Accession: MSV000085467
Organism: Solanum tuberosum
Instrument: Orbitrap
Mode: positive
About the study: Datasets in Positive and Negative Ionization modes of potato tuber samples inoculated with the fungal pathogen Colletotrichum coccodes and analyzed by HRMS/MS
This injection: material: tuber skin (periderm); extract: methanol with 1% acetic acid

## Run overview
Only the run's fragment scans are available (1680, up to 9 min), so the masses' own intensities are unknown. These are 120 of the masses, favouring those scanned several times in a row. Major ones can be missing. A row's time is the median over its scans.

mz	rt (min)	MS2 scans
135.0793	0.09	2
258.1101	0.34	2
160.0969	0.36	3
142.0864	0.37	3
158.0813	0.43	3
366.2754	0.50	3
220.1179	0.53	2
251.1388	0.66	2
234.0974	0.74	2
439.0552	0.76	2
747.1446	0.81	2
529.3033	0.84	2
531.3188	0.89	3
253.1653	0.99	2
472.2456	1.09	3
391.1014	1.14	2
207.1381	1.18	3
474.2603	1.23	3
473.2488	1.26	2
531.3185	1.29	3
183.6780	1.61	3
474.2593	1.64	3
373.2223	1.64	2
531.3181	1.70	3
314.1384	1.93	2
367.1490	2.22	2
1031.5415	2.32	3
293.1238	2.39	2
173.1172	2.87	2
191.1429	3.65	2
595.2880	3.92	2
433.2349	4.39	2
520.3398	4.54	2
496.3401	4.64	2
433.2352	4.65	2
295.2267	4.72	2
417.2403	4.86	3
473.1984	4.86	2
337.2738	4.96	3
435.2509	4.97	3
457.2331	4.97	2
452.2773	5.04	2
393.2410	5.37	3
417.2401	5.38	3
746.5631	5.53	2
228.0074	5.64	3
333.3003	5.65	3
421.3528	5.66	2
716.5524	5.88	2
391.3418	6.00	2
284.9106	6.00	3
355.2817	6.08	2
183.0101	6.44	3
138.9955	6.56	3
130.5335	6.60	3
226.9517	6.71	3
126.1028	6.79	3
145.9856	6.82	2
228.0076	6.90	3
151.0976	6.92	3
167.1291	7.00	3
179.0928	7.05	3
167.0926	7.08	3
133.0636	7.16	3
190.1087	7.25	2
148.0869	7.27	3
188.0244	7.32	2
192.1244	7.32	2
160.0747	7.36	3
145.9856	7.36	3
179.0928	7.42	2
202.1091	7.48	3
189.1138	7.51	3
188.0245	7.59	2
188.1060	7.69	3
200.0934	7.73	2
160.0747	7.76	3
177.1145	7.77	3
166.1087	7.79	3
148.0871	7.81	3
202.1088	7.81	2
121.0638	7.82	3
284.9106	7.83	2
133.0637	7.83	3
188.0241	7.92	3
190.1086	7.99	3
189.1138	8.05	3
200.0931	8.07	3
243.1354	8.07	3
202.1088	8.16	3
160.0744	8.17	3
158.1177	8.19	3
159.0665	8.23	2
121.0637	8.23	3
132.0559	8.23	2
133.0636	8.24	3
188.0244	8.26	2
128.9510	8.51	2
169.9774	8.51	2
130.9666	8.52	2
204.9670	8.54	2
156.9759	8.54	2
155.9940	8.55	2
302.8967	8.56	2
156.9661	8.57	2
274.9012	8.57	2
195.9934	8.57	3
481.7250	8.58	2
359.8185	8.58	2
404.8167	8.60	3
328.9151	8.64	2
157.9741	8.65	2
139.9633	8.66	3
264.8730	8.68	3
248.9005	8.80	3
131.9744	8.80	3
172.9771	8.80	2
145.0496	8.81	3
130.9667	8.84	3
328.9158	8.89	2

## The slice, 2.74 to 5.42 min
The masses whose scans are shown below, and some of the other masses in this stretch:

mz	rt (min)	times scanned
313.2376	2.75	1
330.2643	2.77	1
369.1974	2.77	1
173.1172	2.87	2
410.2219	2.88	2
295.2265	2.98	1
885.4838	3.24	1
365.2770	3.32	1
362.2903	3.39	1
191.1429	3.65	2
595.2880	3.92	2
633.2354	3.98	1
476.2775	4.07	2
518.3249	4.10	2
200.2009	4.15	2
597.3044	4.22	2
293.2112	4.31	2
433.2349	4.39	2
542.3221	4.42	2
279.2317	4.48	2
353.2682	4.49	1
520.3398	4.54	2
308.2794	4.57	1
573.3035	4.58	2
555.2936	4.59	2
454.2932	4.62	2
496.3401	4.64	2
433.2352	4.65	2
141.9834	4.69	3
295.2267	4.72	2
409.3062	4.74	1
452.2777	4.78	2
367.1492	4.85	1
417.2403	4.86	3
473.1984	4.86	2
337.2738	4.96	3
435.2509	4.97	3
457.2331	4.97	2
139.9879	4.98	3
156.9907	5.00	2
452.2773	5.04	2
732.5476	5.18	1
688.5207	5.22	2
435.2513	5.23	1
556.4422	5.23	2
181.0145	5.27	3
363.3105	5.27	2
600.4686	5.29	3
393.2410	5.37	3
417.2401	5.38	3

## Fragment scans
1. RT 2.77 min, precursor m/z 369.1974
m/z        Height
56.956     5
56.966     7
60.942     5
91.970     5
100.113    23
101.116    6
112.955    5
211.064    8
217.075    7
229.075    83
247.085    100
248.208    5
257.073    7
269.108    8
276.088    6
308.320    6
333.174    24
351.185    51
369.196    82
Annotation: Likely metal adduct ion.

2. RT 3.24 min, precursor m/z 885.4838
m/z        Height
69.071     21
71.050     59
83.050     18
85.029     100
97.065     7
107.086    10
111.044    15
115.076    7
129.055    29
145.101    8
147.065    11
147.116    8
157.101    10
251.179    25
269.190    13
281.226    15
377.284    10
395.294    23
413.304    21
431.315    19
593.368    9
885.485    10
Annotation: Small ions: 145.101 C11H13+, 115.076 C6H11O2+, 107.086 C8H11+, 97.065 C6H9O+, 85.029 C4H5O2+, 83.050 C5H7O+, 71.050 C4H7O+, 69.071 C5H9+. Formula: undetermined. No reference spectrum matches. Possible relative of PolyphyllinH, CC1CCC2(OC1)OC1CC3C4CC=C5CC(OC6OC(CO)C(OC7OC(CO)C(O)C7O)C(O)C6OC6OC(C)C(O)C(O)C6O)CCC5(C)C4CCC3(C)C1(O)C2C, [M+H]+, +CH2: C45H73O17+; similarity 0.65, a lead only.

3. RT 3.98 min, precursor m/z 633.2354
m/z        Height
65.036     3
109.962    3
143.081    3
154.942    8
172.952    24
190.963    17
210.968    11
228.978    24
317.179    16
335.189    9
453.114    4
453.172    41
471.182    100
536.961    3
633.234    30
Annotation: Precursor loses C6H10O5 to 471.182, C6H12O6 to 453.172. Formula: undetermined. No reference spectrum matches.

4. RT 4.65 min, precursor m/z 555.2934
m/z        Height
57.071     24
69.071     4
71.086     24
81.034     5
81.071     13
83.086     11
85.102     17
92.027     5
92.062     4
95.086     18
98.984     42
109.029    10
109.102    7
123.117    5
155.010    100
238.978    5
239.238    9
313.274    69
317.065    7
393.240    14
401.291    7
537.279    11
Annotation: Probably LPI 16:0, C25H49O12P, as [M+H-H2O]+.
Fragment ions:
57.071 C4H9+
69.071 C5H9+
71.086 C5H11+
81.034 C5H5O+
81.071 C6H9+
83.086 C6H11+
85.102 C6H13+
95.086 C7H11+
98.984 H4O4P+
109.029 C6H5O2+
109.102 C8H13+
123.117 C9H15+
155.010 C3H8O5P+
239.238 C16H31O+
313.274 C19H37O3+
317.065 C9H18O10P+
393.240 C19H38O6P+ (loss of C6H10O5)
401.291 C22H41O6+ (loss of C3H7O5P)

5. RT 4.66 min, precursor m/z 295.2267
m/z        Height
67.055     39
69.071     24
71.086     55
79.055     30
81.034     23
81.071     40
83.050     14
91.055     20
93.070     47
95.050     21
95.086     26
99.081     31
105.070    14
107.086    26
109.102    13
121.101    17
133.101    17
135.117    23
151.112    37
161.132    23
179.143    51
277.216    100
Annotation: A weak lead: FA 18:3;O, C18H30O3, [M+H]+.
Fragment ions:
67.055 C5H7+
69.071 C5H9+
71.086 C5H11+
79.055 C6H7+
81.034 C5H5O+
81.071 C6H9+
83.050 C5H7O+
91.055 C7H7+
93.070 C7H9+
95.050 C6H7O+
95.086 C7H11+
99.081 C6H11O+ (loss of C12H20O2)
105.070 C8H9+ (loss of C10H22O3)
107.086 C8H11+ (loss of C10H20O3)
109.102 C8H13+ (loss of C10H18O3)
121.101 C9H13+ (loss of C9H18O3)
133.101 C10H13+ (loss of C8H18O3)
135.117 C10H15+ (loss of C8H16O3)
151.112 C10H15O+ (loss of C8H16O2)
161.132 C12H17+ (loss of C6H14O3)
179.143 C12H19O+ (loss of C6H12O2)
277.216 C18H29O2+ (loss of H2O)

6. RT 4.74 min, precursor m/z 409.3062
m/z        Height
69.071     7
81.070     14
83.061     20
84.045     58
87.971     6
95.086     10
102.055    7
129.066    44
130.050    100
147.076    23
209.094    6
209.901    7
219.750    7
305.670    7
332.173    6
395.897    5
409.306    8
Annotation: A weak lead: FA 18:2 amide of glutamine, C23H40N2O4, [M+H]+.
Fragment ions:
69.071 C5H9+
81.070 C6H9+
83.061 C4H7N2+
84.045 C4H6NO+
95.086 C7H11+
102.055 C4H8NO2+
129.066 C5H9N2O2+
130.050 C5H8NO3+
147.076 C5H11N2O3+
409.306 C23H41N2O4+ precursor

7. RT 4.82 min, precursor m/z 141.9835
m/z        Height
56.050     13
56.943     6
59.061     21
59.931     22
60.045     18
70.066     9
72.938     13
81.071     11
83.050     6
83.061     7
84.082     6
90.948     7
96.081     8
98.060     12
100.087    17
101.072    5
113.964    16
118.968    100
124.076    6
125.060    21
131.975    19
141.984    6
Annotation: Likely chromium adduct ion: CrC2H6N2O2+.

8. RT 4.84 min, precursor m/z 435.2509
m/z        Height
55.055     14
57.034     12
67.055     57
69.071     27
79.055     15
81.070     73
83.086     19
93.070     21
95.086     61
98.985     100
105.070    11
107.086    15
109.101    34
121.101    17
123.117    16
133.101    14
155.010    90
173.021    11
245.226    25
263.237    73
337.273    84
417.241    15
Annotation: A weak lead: LPA 18:2, C21H39O7P, [M+H]+.
Fragment ions:
55.055 C4H7+
57.034 C3H5O+
67.055 C5H7+
69.071 C5H9+
79.055 C6H7+
81.070 C6H9+
83.086 C6H11+
93.070 C7H9+
95.086 C7H11+
98.985 H4O4P+
105.070 C8H9+
107.086 C8H11+
109.101 C8H13+
121.101 C9H13+
123.117 C9H15+
133.101 C10H13+
155.010 C3H8O5P+
173.021 C3H10O6P+
245.226 C18H29+
263.237 C18H31O+ (loss of C3H9O6P)
337.273 C21H37O3+ (loss of H3PO4)
417.241 C21H38O6P+ (loss of H2O)

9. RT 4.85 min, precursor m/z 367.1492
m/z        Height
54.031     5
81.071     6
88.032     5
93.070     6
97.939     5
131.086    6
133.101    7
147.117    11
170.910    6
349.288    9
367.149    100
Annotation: Ion formula probably C20H28ClO2S+.
Fragment ions:
81.071 C6H9+
88.032 C7H4+•
93.070 C7H9+
131.086 C10H11+
133.101 C10H13+
147.117 C11H15+
367.149 C20H28ClO2S+ precursor
Chance of each structure for C20H27ClO2S [M+H]+:
CC12CCC3C(CCC4=C(SCCl)C(=O)CCC43C)C1CCC2=O: 42%
CC12CCC3C(CCC4=C(SCCl)CCCC43C)C1C(=O)C(=O)C2: 10%
other: 48%

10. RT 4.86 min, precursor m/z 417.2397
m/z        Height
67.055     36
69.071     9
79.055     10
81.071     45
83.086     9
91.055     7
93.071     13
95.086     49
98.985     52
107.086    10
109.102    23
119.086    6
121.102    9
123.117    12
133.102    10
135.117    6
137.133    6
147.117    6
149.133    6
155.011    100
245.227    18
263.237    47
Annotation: Ion formula probably C21H38O6P+.
Fragment ions:
67.055 C5H7+
69.071 C5H9+
79.055 C6H7+
81.071 C6H9+
83.086 C6H11+
91.055 C7H7+
93.071 C7H9+
95.086 C7H11+
98.985 H4O4P+
107.086 C8H11+
109.102 C8H13+
119.086 C9H11+
121.102 C9H13+
123.117 C9H15+
133.102 C10H13+
135.117 C10H15+
137.133 C10H17+
147.117 C11H15+
149.133 C11H17+
155.011 C3H8O5P+
245.227 C18H29+ (loss of C3H9O6P)
263.237 C18H31O+ (loss of C3H7O5P)
Chance of each structure for C21H37O6P [M+H]+:
CPA(18:2(9Z,12Z)/0:0), CCCCCC=CCC=CCCCCCCCC(=O)OCC1COP(=O)(O)O1: 43%
other: 57%

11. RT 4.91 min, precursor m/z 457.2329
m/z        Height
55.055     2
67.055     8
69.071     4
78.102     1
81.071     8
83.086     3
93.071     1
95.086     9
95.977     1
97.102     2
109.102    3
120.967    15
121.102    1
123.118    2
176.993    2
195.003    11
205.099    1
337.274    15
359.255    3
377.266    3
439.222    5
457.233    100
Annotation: Appears at about the same time as scan 8, and together they fit one molecule, C21H39O7P, as [M+H]+ there and [M+Na]+ here. A weak lead: LPA 18:2, C21H39O7P, [M+Na]+.
Fragment ions:
55.055 C4H7+
67.055 C5H7+
69.071 C5H9+
81.071 C6H9+
83.086 C6H11+
93.071 C7H9+
95.086 C7H11+
97.102 C7H13+
109.102 C8H13+
121.102 C9H13+
123.118 C9H15+
176.993 C3H7NaO5P+
195.003 C3H9NaO6P+
337.274 C19H38NaO3+ (loss of C2HO4P)
377.266 C21H38NaO4+ (loss of HPO3)
439.222 C21H37NaO6P+ (loss of H2O)
457.233 C21H39NaO7P+ precursor

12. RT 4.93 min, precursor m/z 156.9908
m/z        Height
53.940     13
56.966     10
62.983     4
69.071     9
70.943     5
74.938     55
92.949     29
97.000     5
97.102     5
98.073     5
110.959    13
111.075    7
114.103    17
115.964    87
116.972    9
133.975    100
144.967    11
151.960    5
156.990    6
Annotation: Likely inorganic or metal-containing ion.

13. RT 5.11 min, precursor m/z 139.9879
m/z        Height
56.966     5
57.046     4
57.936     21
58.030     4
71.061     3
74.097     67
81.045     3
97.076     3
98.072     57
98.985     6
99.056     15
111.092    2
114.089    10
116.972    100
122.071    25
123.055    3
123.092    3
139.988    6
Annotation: Likely inorganic or metal-containing ion. This scan alone may not settle the call.

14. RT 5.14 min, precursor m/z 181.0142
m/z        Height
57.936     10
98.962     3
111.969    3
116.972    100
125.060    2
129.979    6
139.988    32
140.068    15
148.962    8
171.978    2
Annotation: Likely inorganic or metal-containing ion.

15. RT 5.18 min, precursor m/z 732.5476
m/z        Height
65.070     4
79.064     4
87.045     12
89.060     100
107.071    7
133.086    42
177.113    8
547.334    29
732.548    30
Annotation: [M+NH4]+ of C36H74O13; a weak lead is CCCCCCCCCCCCOCCOCCOCCOCCOCCOCCOCCOCCOCCOCCOCCOCCO or something close to it. Likely class: Organooxygen compounds.
Fragment ions:
87.045 C4H7O2+
89.060 C4H9O2+
107.071 C4H11O3+
133.086 C6H13O3+
177.113 C8H17O4+
547.334 C24H51O13+ (loss of C12H27N)
732.548 C36H78NO13+ precursor

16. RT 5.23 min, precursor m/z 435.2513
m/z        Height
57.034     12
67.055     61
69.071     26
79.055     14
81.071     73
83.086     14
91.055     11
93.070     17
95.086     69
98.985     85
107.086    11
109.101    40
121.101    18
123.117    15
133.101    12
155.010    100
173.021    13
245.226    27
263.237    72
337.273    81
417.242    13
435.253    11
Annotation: A weak lead: LPA 18:2, C21H39O7P, [M+H]+.
Fragment ions:
57.034 C3H5O+
67.055 C5H7+
69.071 C5H9+
79.055 C6H7+
81.071 C6H9+
83.086 C6H11+
91.055 C7H7+
93.070 C7H9+
95.086 C7H11+
98.985 H4O4P+
107.086 C8H11+
109.101 C8H13+
121.101 C9H13+
123.117 C9H15+
133.101 C10H13+
155.010 C3H8O5P+
173.021 C3H10O6P+
245.226 C18H29+
263.237 C18H31O+ (loss of C3H9O6P)
337.273 C21H37O3+ (loss of H3PO4)
417.242 C21H38O6P+ (loss of H2O)
435.253 C21H40O7P+ precursor

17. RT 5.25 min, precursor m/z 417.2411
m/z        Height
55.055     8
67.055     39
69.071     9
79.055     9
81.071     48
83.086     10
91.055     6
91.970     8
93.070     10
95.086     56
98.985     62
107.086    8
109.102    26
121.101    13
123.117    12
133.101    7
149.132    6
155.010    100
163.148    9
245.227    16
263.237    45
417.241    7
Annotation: Ion formula probably C21H38O6P+.
Fragment ions:
55.055 C4H7+
67.055 C5H7+
69.071 C5H9+
79.055 C6H7+
81.071 C6H9+
83.086 C6H11+
91.055 C7H7+
93.070 C7H9+
95.086 C7H11+
98.985 H4O4P+
107.086 C8H11+
109.102 C8H13+
121.101 C9H13+
123.117 C9H15+
133.101 C10H13+
149.132 C11H17+
155.010 C3H8O5P+
163.148 C12H19+
245.227 C18H29+ (loss of C3H9O6P)
263.237 C18H31O+ (loss of C3H7O5P)
417.241 C21H38O6P+ precursor
Chance of each structure for C21H37O6P [M+H]+:
CPA(18:2(9Z,12Z)/0:0), CCCCCC=CCC=CCCCCCCCC(=O)OCC1COP(=O)(O)O1: 43%
other: 57%

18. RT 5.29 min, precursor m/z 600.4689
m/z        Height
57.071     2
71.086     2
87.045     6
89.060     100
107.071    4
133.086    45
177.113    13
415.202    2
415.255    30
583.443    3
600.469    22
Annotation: Likely Polidocanol, CCCCCCCCCCCCOCCOCCOCCOCCOCCOCCOCCOCCOCCO or a close isomer (C30H62O10, [M+NH4]+). Likely class: Organooxygen compounds.
Fragment ions:
87.045 C4H7O2+
89.060 C4H9O2+
133.086 C6H13O3+
177.113 C8H17O4+
415.255 C18H39O10+ (loss of C12H27N)
600.469 C30H66NO10+ precursor

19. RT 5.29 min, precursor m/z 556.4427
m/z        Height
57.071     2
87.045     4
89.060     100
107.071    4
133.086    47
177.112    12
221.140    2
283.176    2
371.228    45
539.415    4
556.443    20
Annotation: Likely Octaethylene glycol monododecyl ether, CCCCCCCCCCCCOCCOCCOCCOCCOCCOCCOCCOCCO or a close isomer (C28H58O9, [M+NH4]+). Likely class: Organooxygen compounds.
Fragment ions:
87.045 C4H7O2+
89.060 C4H9O2+
107.071 C4H11O3+
133.086 C6H13O3+
177.112 C8H17O4+
371.228 C16H35O9+ (loss of C12H27N)
556.443 C28H62NO9+ precursor

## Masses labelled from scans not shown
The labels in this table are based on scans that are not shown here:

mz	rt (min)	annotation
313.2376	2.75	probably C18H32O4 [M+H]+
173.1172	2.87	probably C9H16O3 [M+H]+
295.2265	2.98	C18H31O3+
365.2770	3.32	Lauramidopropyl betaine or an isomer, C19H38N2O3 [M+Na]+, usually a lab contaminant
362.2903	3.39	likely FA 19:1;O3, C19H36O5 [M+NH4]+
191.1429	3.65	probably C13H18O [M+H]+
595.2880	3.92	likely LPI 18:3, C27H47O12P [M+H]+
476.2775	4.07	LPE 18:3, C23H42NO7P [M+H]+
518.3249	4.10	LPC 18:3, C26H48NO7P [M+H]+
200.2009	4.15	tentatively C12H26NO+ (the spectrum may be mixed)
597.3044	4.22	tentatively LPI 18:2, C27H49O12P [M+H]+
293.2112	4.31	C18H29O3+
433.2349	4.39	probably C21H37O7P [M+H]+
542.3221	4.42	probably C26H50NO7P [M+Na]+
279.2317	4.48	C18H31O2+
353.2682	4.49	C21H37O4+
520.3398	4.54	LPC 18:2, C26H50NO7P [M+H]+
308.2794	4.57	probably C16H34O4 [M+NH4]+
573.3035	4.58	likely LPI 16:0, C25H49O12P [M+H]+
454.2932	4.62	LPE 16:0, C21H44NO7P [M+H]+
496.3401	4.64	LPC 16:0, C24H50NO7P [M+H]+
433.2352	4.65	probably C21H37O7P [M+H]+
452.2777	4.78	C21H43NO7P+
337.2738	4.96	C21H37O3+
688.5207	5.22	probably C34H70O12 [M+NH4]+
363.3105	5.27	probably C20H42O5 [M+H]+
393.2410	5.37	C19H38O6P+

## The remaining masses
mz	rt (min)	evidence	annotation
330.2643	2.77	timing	probably [M+NH4]+ of the molecule that gives 313.2376 (C18H32O4)
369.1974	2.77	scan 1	probably a metal adduct ion
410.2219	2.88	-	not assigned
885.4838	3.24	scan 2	not assigned
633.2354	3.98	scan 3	not assigned
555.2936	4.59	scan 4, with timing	probably [M+H-H2O]+ of the molecule that gives 573.3035 (likely LPI 16:0)
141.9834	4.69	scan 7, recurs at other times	probably a chromium adduct ion (perhaps background, or a peak's tail)
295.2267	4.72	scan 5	tentatively FA 18:3;O, C18H30O3 [M+H]+
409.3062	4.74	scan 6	tentatively FA 18:2 amide of glutamine, C23H40N2O4 [M+H]+
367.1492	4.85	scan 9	tentatively C20H28ClO2S+
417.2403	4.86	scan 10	tentatively C21H38O6P+
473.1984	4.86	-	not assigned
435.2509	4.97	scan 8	tentatively LPA 18:2, C21H39O7P [M+H]+
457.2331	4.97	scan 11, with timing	probably [M+Na]+ of the molecule that gives 435.2509 (tentatively LPA 18:2)
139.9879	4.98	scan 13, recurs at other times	probably an inorganic or metal-containing ion (perhaps background, or a peak's tail)
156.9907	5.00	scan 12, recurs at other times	probably an inorganic or metal-containing ion (perhaps background, or a peak's tail)
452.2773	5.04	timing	probably [M+NH4]+ of the molecule that gives 435.2509 (tentatively LPA 18:2)
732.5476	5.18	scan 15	tentatively CCCCCCCCCCCCOCCOCCOCCOCCOCCOCCOCCOCCOCCOCCOCCOCCO or an isomer, C36H74O13 [M+NH4]+, usually a lab contaminant
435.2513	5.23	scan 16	tentatively LPA 18:2, C21H39O7P [M+H]+
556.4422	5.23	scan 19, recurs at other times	likely Octaethylene glycol monododecyl ether or an isomer, C28H58O9 [M+NH4]+, usually a lab contaminant (perhaps background, or a peak's tail)
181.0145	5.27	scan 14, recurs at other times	probably an inorganic or metal-containing ion (perhaps background, or a peak's tail)
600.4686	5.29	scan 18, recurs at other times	likely Polidocanol or an isomer, C30H62O10 [M+NH4]+, usually a lab contaminant (perhaps background, or a peak's tail)
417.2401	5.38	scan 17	tentatively C21H38O6P+

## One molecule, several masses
- At 2.75 min, 2 masses probably come from one molecule, C18H32O4: 313.2376 [M+H]+ and 330.2643 [M+NH4]+.
- At 4.58 min, 2 masses probably come from one molecule, likely LPI 16:0 (C25H49O12P): 573.3035 [M+H]+ and 555.2936 [M+H-H2O]+.
- At 4.97 min, 3 masses probably come from one molecule, tentatively LPA 18:2 (C21H39O7P): 435.2509 [M+H]+, 457.2331 [M+Na]+ and 452.2773 [M+NH4]+.